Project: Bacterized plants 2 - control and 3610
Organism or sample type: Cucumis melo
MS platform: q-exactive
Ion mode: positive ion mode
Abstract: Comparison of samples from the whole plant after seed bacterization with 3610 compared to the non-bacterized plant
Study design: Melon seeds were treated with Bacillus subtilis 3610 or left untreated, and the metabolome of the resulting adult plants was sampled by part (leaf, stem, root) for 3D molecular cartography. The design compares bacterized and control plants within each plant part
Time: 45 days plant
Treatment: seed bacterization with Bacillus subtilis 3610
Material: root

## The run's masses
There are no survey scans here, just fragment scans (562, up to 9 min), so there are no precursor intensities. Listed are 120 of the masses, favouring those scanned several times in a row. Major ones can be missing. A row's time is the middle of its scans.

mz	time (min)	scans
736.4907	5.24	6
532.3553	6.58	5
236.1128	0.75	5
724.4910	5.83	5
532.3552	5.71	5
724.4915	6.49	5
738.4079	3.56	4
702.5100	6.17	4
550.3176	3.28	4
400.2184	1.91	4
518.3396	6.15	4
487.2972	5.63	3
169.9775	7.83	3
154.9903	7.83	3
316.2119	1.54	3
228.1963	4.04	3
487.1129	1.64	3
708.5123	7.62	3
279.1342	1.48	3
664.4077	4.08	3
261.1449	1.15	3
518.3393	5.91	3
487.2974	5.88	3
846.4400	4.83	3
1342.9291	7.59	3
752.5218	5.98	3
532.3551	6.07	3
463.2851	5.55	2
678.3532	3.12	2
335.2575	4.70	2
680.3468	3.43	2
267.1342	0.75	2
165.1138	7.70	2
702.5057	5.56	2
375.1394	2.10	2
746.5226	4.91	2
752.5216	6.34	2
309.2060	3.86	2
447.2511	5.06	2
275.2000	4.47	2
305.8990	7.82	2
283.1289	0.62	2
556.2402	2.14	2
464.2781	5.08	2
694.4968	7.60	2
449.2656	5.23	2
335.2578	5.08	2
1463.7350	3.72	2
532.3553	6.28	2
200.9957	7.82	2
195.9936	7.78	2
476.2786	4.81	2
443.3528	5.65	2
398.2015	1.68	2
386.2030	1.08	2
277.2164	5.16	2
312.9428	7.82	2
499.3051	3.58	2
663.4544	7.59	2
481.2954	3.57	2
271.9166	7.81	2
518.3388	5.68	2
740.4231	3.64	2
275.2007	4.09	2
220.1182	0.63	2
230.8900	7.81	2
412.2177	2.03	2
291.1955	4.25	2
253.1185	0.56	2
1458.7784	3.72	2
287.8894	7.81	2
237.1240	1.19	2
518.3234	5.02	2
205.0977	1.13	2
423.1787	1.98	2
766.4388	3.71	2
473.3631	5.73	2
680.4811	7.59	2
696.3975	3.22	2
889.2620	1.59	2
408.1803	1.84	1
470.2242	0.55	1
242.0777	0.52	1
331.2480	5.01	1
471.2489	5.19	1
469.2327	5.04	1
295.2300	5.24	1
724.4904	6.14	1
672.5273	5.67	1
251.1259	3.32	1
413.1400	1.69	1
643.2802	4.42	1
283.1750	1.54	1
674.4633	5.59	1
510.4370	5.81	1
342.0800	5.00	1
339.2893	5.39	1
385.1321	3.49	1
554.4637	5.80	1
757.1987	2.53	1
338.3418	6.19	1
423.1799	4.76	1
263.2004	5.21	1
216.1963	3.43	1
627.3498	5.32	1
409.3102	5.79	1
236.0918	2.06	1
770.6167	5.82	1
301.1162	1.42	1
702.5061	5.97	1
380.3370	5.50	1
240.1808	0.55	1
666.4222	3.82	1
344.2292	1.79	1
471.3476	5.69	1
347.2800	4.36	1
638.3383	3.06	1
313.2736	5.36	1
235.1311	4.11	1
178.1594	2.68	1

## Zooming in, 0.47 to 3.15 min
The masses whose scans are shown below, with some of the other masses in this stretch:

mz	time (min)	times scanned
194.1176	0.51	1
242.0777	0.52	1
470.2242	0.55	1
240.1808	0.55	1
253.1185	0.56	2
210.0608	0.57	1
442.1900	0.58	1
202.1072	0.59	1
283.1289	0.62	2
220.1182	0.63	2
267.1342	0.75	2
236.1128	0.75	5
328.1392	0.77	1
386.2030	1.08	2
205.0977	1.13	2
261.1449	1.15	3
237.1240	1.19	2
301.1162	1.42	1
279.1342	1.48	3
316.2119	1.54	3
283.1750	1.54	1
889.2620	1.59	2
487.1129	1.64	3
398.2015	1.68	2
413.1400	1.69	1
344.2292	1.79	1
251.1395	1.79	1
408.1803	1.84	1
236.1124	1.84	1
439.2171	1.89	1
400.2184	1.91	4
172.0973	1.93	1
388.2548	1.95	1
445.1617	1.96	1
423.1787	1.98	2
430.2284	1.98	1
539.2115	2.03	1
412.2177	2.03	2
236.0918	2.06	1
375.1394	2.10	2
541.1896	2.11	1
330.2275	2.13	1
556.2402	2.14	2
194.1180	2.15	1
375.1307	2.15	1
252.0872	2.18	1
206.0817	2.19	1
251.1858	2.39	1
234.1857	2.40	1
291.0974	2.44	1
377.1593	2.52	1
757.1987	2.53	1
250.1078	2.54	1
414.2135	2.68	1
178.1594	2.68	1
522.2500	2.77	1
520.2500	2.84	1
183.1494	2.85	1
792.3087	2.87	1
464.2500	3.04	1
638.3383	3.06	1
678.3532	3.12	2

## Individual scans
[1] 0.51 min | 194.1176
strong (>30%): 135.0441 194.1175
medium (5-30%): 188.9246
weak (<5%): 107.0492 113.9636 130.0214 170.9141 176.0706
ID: The ion is C11H16NO2+. A better scan would help confirm this.
Fragment ions:
  194.1175 C11H16NO2+ (precursor)
  135.0441 C8H7O2+ (C3H9N lost)
  107.0492 C7H7O+ (C4H9NO lost)

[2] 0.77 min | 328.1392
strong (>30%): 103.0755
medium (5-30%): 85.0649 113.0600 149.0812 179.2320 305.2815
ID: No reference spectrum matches. Ranked ion formulas (unconfirmed): C15H22NO7+, score 0.84. Assuming C15H22NO7+: assigned product ions: 149.0812 C6H13O4+, 113.0600 C6H9O2+, 103.0755 C5H11O2+, 85.0649 C5H9O+.

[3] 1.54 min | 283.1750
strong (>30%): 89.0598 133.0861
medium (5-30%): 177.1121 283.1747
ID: [M+H]+ of C12H26O7, probably Hexaethylene glycol, OCCOCCOCCOCCOCCOCCO.
Possible structures for C12H26O7 [M+H]+ (probability):
  Hexaethylene glycol, OCCOCCOCCOCCOCCOCCO: 83%
  something else: 17%
Fragment ions:
  283.1747 C12H27O7+ (precursor)
  177.1121 C8H17O4+ (piece *CCOCCOCCOCCO)
  133.0861 C6H13O3+ (piece *CCOCCOCCO)
  89.0598 C4H9O2+ (piece *CCOCCO)

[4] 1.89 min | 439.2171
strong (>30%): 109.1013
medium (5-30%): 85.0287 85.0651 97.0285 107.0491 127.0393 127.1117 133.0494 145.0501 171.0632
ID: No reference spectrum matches. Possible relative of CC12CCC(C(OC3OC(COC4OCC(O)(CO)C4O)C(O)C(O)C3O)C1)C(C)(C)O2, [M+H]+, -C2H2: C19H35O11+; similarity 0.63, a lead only. Ranked ion formulas (unconfirmed): C19H35O11+, score 0.78. If right, neutral C19H34O11, [M+H]+. Assuming C19H35O11+: fragment formulas: 145.0501 C6H9O4+, 133.0494 C5H9O4+, 127.1117 C8H15O+, 127.0393 C6H7O3+, 109.1013 C8H13+, 107.0491 C7H7O+, 97.0285 C5H5O2+, 85.0651 C5H9O+, 85.0287 C4H5O2+.

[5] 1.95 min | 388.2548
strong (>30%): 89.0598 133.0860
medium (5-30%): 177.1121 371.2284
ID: C16H34O9, seen as [M+NH4]+; assigned to Octaethylene glycol, OCCOCCOCCOCCOCCOCCOCCOCCO.
Possible structures for C16H34O9 [M+NH4]+ (probability):
  Octaethylene glycol, OCCOCCOCCOCCOCCOCCOCCOCCO: 91%
  something else: 9%
Fragment ions:
  371.2284 C16H35O9+ (NH3 lost)
  177.1121 C8H17O4+ (piece *CCOCCOCCOCCO)
  133.0860 C6H13O3+ (piece *CCOCCOCCO)
  89.0598 C4H9O2+ (piece *CCOCCO)

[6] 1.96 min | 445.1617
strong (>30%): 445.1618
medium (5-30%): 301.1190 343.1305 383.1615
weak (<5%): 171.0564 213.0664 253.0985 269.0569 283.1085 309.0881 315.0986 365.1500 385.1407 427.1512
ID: C17H30N2NaO8S+; most likely C17H30N2O8S as [M+Na]+. No structure assigned. Another ion of the same compound would help confirm this.
Fragment ions:
  445.1618 C17H30N2NaO8S+ (precursor)
  427.1512 C17H28N2NaO7S+ (H2O lost)
  385.1407 C15H26N2NaO6S+ (C2H4O2 lost)
  383.1615 C16H28N2NaO5S+ (CH2O3 lost)
  365.1500 C16H26N2NaO4S+ (CH4O4 lost)
  343.1305 C13H24N2NaO5S+ (C4H6O3 lost)
  315.0986 C11H20N2NaO5S+ (C6H10O3 lost)
  309.0881 C12H18N2NaO4S+ (C5H12O4 lost)
  283.1085 C11H20N2NaO3S+ (C6H10O5 lost)
  269.0569 C9H14N2NaO4S+ (C8H16O4 lost)
  253.0985 C10H18N2NaO2S+ (C7H12O6 lost)

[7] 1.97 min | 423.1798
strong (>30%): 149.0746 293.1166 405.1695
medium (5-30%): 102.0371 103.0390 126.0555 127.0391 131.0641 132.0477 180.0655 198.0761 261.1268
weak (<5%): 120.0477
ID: Comes out with scan 6, and together they fit one molecule, C17H30N2O8S, as [M+Na]+ there and [M+H]+ here. The ion is then C17H31N2O8S+.
Possible structures for C17H30N2O8S [M+H]+ (probability):
  CC(C)(CO)C(O)C(=O)NCCC(=O)NCCSC(=O)CC(O)CCC(=O)O: 11%
  CC(O)(CC(=O)O)CC(=O)SCCNC(=O)CCNC(=O)C(O)C(C)(C)CO (in silico): 5%
  something else: 84%
Fragment ions:
  405.1695 C17H29N2O7S+ (H2O lost)
  293.1166 C11H21N2O5S+ (C6H10O3 lost)
  261.1268 C11H21N2O3S+ (C6H10O5 lost)
  198.0761 C9H12NO4+
  180.0655 C9H10NO3+
  149.0746 C5H13N2OS+
  132.0477 C5H10NOS+
  131.0641 C5H11N2S+
  127.0391 C6H7O3+
  126.0555 C6H8NO2+
  120.0477 C4H10NOS+
  103.0390 C4H7O3+
  102.0371 C4H8NS+

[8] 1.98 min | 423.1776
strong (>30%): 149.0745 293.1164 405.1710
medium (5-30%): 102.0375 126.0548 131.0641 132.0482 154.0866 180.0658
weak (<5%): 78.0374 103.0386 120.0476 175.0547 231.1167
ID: Elutes with scan 6, and the two masses fit one molecule, C17H30N2O8S, as [M+Na]+ there and [M+H]+ here. The ion is then C17H31N2O8S+.
Possible structures for C17H30N2O8S [M+H]+ (probability):
  CC(C)(CO)C(O)C(=O)NCCC(=O)NCCSC(=O)CC(O)CCC(=O)O: 9%
  CC(O)(CC(=O)O)CC(=O)SCCNC(=O)CCNC(=O)C(O)C(C)(C)CO (in silico): 5%
  something else: 86%
Fragment ions:
  405.1710 C17H29N2O7S+ (H2O lost)
  293.1164 C11H21N2O5S+ (C6H10O3 lost)
  231.1167 C10H19N2O2S+ (C7H12O6 lost)
  180.0658 C9H10NO3+
  154.0866 C8H12NO2+
  149.0745 C5H13N2OS+
  132.0482 C5H10NOS+
  131.0641 C5H11N2S+
  126.0548 C6H8NO2+
  120.0476 C4H10NOS+
  102.0375 C4H8NS+
  78.0374 C2H8NS+

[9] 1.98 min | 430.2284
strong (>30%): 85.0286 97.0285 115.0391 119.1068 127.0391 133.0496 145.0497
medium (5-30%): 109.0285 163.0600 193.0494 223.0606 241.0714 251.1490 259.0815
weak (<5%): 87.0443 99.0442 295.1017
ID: Level 3: related to the [M+NH4]+ ion of 3-Hexenylvicianoside, CCC=CCCOC1OC(COC2OCC(O)C(O)C2O)C(O)C(O)C1O, with +H2O (+18.0106 Da). 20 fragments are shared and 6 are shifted. That gives C17H36NO11+. Treat the relationship as a lead only.
Fragment ions:
  251.1490 C11H23O6+ (C6H13NO5 lost)
  223.0606 C11H11O5+
  193.0494 C10H9O4+
  163.0600 C6H11O5+
  145.0497 C6H9O4+
  133.0496 C5H9O4+
  127.0391 C6H7O3+
  119.1068 C6H15O2+
  115.0391 C5H7O3+
  109.0285 C6H5O2+
  99.0442 C5H7O2+
  97.0285 C5H5O2+
  87.0443 C4H7O2+
  85.0286 C4H5O2+

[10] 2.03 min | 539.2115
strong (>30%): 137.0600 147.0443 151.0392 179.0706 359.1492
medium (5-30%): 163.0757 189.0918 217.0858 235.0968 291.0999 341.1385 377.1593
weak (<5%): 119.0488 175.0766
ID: C26H35O12+; most likely C26H34O12 as [M+H]+. No structure assigned.
Fragment ions:
  377.1593 C20H25O7+ (C6H10O5 lost)
  359.1492 C20H23O6+ (C6H12O6 lost)
  341.1385 C20H21O5+ (C6H14O7 lost)
  235.0968 C13H15O4+
  217.0858 C13H13O3+
  189.0918 C12H13O2+
  179.0706 C10H11O3+
  163.0757 C10H11O2+
  151.0392 C8H7O3+
  147.0443 C9H7O2+
  137.0600 C8H9O2+
  119.0488 C8H7O+

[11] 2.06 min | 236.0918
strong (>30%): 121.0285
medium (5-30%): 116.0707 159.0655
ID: C12H14NO4+; most likely C12H13NO4 as [M+H]+. No structure assigned.
Fragment ions:
  159.0655 C7H11O4+ (C5H3N lost)
  121.0285 C7H5O2+ (C5H9NO2 lost)
  116.0707 C5H10NO2+ (C7H4O2 lost)

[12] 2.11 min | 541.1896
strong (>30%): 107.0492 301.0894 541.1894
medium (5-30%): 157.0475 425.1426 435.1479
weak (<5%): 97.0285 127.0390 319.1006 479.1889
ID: C23H34NaO13+; most likely C23H34O13 as [M+Na]+. No structure assigned.
Fragment ions:
  541.1894 C23H34NaO13+ (precursor)
  479.1889 C22H32NaO10+ (CH2O3 lost)
  319.1006 C11H20NaO9+
  301.0894 C11H18NaO8+
  157.0475 C5H10NaO4+
  127.0390 C6H7O3+
  107.0492 C7H7O+
  97.0285 C5H5O2+

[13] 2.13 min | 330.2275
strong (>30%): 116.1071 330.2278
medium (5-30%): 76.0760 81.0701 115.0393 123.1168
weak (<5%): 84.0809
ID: C17H32NO5+; most likely C17H31NO5 as [M+H]+. No structure assigned. Likely class: Fatty Acyls.
Possible structures for C17H31NO5 [M+H]+ (probability):
  COCCN1C(C)(C)CC(OC(=O)CCCC(=O)O)CC1(C)C (in silico): 9%
  COCCN1C(C)(C)CC(OC(=O)CCC(=O)OC)CC1(C)C (in silico): 6%
  something else: 85%
Fragment ions:
  330.2278 C17H32NO5+ (precursor)
  123.1168 C9H15+
  116.1071 C6H14NO+
  115.0393 C5H7O3+
  84.0809 C5H10N+
  81.0701 C6H9+
  76.0760 C3H10NO+

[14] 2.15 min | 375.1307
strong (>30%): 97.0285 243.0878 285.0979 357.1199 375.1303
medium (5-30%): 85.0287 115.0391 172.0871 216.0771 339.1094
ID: C17H19N4O6+; most likely C17H18N4O6 as [M+H]+. No structure assigned. Likely class: Pteridines and derivatives.
Fragment ions:
  375.1303 C17H19N4O6+ (precursor)
  357.1199 C17H17N4O5+ (H2O lost)
  339.1094 C17H15N4O4+ (2 H2O lost)
  285.0979 C14H13N4O3+ (C3H6O3 lost)
  243.0878 C12H11N4O2+ (C5H8O4 lost)
  216.0771 C11H10N3O2+ (C6H9NO4 lost)
  172.0871 C10H10N3+
  115.0391 C5H7O3+
  97.0285 C5H5O2+
  85.0287 C4H5O2+

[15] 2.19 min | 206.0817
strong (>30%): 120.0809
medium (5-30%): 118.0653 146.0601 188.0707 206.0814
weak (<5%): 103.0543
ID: The ion is C11H12NO3+. Possibly formed in the source.
Fragment ions:
  206.0814 C11H12NO3+ (precursor)
  188.0707 C11H10NO2+ (H2O lost)
  146.0601 C9H8NO+ (C2H4O2 lost)
  120.0809 C8H10N+ (C3H2O3 lost)
  118.0653 C8H8N+ (C3H4O3 lost)
  103.0543 C8H7+ (C3H5NO3 lost)

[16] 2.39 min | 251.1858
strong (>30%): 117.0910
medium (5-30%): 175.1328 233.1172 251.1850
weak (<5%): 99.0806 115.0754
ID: C12H27O5+; most likely C12H26O5 as [M+H]+. No structure assigned. Likely class: Organooxygen compounds.
Possible structures for C12H26O5 [M+H]+ (probability):
  CC(O)COCC(C)OC(C)COCC(C)O: 29%
  Tetrapropylene glycol, CC(O)COC(C)COC(C)COC(C)CO: 18%
  CC(O)COC(C)COCC(C)OCC(C)O: 17%
  1-[2-[2-(2-hydroxypropoxy)propoxy]propoxy]propan-2-ol, CC(O)COCC(C)OCC(C)OCC(C)O: 9%
  3-[3-[3-(3-hydroxypropoxy)propoxy]propoxy]propan-1-ol, OCCCOCCCOCCCOCCCO: 9%
  something else: 18%
Fragment ions:
  251.1850 C12H27O5+ (precursor)
  175.1328 C9H19O3+ (C3H8O2 lost)
  117.0910 C6H13O2+ (C6H14O3 lost)
  115.0754 C6H11O2+
  99.0806 C6H11O+

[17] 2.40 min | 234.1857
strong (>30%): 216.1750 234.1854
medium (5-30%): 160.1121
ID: C15H24NO+; most likely C15H23NO as [M+H]+. No structure assigned.
Possible structures for C15H23NO [M+H]+ (probability):
  Cananodine, Cc1ccc2c(n1)CC(C(C)(C)O)CCC2C: 10%
  something else: 90%
Fragment ions:
  234.1854 C15H24NO+ (precursor)
  216.1750 C15H22N+ (H2O lost)
  160.1121 C11H14N+ (C4H10O lost)

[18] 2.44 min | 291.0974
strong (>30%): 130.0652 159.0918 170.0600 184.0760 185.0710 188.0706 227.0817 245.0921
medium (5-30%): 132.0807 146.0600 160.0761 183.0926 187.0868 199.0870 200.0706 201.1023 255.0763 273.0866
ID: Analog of 3-hydroxypropionyl tryptophan (O=C(CCO)NC(Cc1c[nH]c2ccccc12)C(=O)O); mass difference +13.9793, +O -H2. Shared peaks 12, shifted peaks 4. Likely C14H14N2O5, observed as [M+H]+. The scaffold is a hypothesis.
Fragment ions:
  273.0866 C14H13N2O4+ (H2O lost)
  255.0763 C14H11N2O3+ (2 H2O lost)
  245.0921 C13H13N2O3+ (CH2O2 lost)
  227.0817 C13H11N2O2+ (CH2O2 + H2O lost)
  188.0706 C11H10NO2+ (C3H5NO3 lost)
  187.0868 C11H11N2O+ (C3H4O4 lost)
  184.0760 C12H10NO+ (C2H5NO4 lost)
  170.0600 C11H8NO+ (C3H7NO4 lost)
  160.0761 C10H10NO+ (C4H5NO4 lost)
  159.0918 C10H11N2+ (C4H4O5 lost)
  146.0600 C9H8NO+ (C5H7NO4 lost)
  132.0807 C9H10N+ (C5H5NO5 lost)
  130.0652 C9H8N+ (C5H7NO5 lost)

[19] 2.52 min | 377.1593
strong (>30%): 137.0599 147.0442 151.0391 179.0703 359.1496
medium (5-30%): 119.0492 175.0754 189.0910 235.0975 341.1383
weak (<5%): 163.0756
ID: The ion is C20H25O7+.
Fragment ions:
  359.1496 C20H23O6+ (H2O lost)
  341.1383 C20H21O5+ (2 H2O lost)
  235.0975 C13H15O4+ (C7H10O3 lost)
  189.0910 C12H13O2+ (C8H12O5 lost)
  179.0703 C10H11O3+ (C10H14O4 lost)
  175.0754 C11H11O2+
  163.0756 C10H11O2+
  151.0391 C8H7O3+
  147.0442 C9H7O2+
  137.0599 C8H9O2+
  119.0492 C8H7O+

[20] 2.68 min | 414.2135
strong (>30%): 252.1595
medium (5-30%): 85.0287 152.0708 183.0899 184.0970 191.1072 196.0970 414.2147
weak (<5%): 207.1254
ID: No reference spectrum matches. Ranked ion formulas (unconfirmed): C20H32NO8+, score 0.74. If right, neutral C20H28O8, [M+NH4]+. Assuming C20H32NO8+: assigned ions: 252.1595 C14H22NO3+, 196.0970 C10H14NO3+, 191.1072 C12H15O2+, 184.0970 C9H14NO3+, 152.0708 C8H10NO2+, 85.0287 C4H5O2+. Mass differences fit C6H10O5 to 252.1595.

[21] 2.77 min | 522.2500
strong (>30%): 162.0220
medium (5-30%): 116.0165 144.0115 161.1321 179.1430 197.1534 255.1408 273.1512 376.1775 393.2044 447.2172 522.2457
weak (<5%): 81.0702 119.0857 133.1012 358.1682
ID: C22H40N3O9S+; most likely C22H39N3O9S as [M+H]+. No structure assigned.
Possible structures for C22H39N3O9S [M+H]+ (probability):
  NC(CCC(=O)NC(CSC(CCCCCCCCCO)CC(=O)O)C(=O)NCC(=O)O)C(=O)O (in silico): 17%
  something else: 83%
Fragment ions:
  522.2457 C22H40N3O9S+ (precursor)
  447.2172 C20H35N2O7S+ (C2H5NO2 lost)
  393.2044 C17H33N2O6S+ (C5H7NO3 lost)
  358.1682 C17H28NO5S+ (C5H12N2O4 lost)
  273.1512 C14H25O3S+
  255.1408 C14H23O2S+
  197.1534 C12H21O2+
  179.1430 C12H19O+
  162.0220 C5H8NO3S+
  161.1321 C12H17+
  144.0115 C5H6NO2S+
  133.1012 C10H13+
  119.0857 C9H11+
  116.0165 C4H6NOS+
  81.0702 C6H9+

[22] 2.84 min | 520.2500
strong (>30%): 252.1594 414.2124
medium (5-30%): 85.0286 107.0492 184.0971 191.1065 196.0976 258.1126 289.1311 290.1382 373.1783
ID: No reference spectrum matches. Formula: undetermined. Small ions: 107.0492 C7H7O+, 85.0286 C4H5O2+.

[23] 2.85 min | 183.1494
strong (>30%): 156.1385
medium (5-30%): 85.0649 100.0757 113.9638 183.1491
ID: C10H19N2O+; most likely C10H18N2O as [M+H]+. No structure assigned.
Fragment ions:
  183.1491 C10H19N2O+ (precursor)
  156.1385 C9H18NO+ (HCN lost)
  100.0757 C5H10NO+ (C5H9N lost)
  85.0649 C5H9O+ (C5H10N2 lost)

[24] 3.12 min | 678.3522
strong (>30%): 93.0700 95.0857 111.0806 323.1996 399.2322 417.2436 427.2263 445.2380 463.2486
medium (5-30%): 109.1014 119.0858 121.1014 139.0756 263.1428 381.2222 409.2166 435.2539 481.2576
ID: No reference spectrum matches. Formula: undetermined. Small ions: 121.1014 C9H13+, 119.0858 C9H11+, 111.0806 C7H11O+, 109.1014 C8H13+, 95.0857 C7H11+, 93.0700 C7H9+.

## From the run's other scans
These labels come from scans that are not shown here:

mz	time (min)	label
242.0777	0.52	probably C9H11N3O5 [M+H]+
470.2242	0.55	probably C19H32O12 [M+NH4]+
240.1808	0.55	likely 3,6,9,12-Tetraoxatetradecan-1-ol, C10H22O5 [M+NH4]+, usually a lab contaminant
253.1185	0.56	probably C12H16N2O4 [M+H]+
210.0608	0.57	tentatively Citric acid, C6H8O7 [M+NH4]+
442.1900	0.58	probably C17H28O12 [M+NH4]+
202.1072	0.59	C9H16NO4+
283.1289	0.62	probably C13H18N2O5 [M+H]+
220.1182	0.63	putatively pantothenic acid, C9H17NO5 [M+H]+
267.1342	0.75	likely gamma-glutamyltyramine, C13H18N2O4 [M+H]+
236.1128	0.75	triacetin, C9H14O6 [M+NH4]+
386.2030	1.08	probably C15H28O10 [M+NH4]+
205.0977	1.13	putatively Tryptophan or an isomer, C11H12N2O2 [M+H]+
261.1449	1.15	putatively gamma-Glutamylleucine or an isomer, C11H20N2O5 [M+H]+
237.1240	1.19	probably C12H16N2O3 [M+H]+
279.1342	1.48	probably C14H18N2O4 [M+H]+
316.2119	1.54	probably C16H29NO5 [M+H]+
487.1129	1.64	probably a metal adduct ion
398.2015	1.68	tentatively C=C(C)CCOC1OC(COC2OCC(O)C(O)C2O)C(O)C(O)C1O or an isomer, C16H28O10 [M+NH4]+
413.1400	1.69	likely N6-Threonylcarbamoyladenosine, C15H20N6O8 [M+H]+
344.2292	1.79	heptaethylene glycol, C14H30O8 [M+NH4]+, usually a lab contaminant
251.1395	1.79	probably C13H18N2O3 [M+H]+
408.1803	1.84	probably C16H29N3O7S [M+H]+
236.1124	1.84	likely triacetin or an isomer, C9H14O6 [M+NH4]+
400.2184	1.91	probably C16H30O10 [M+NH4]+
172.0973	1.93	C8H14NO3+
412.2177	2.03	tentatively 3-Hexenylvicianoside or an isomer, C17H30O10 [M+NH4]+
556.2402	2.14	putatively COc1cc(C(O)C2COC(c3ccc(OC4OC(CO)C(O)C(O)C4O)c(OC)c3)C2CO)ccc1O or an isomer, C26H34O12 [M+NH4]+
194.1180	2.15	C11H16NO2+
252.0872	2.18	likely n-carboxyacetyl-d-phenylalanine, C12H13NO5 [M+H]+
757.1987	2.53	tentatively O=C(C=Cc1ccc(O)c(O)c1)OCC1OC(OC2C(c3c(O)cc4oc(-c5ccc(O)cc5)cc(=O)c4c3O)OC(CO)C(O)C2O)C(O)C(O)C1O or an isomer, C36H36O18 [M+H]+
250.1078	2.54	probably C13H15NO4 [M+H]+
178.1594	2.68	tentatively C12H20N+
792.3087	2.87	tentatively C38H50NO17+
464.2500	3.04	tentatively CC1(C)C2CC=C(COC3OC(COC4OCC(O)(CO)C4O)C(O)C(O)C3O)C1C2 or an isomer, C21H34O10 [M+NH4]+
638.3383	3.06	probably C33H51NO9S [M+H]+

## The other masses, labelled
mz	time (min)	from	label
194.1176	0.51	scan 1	probably C11H16NO2+
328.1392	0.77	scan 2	unknown
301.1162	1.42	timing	probably [M+Na]+ of the molecule that gives 279.1342 (C14H18N2O4)
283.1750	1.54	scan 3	likely Hexaethylene glycol, C12H26O7 [M+H]+, usually a lab contaminant
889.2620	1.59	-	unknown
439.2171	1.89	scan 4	unknown
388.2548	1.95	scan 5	Octaethylene glycol, C16H34O9 [M+NH4]+, usually a lab contaminant
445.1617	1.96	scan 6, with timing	probably [M+Na]+ of the molecule that gives 423.1787 (C17H30N2O8S)
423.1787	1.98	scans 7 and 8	probably C17H30N2O8S [M+H]+
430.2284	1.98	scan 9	C17H36NO11+
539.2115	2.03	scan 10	probably C26H34O12 [M+H]+
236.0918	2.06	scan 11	probably C12H13NO4 [M+H]+
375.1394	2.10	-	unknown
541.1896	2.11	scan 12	probably C23H34O13 [M+Na]+
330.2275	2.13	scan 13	probably C17H31NO5 [M+H]+
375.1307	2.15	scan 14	probably C17H18N4O6 [M+H]+
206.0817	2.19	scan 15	C11H12NO3+
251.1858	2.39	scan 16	probably C12H26O5 [M+H]+
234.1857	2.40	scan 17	probably C15H23NO [M+H]+
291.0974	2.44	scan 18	probably C14H14N2O5 [M+H]+
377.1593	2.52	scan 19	C20H25O7+
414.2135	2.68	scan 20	unknown
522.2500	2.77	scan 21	probably C22H39N3O9S [M+H]+
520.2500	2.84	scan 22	unknown
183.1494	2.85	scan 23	probably C10H18N2O [M+H]+
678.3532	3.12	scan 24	unknown

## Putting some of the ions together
- At 1.48 min, 2 masses probably come from one molecule, C14H18N2O4: 279.1342 [M+H]+ and 301.1162 [M+Na]+.
- At 1.98 min, 2 masses probably come from one molecule, C17H30N2O8S: 423.1787 [M+H]+ and 445.1617 [M+Na]+.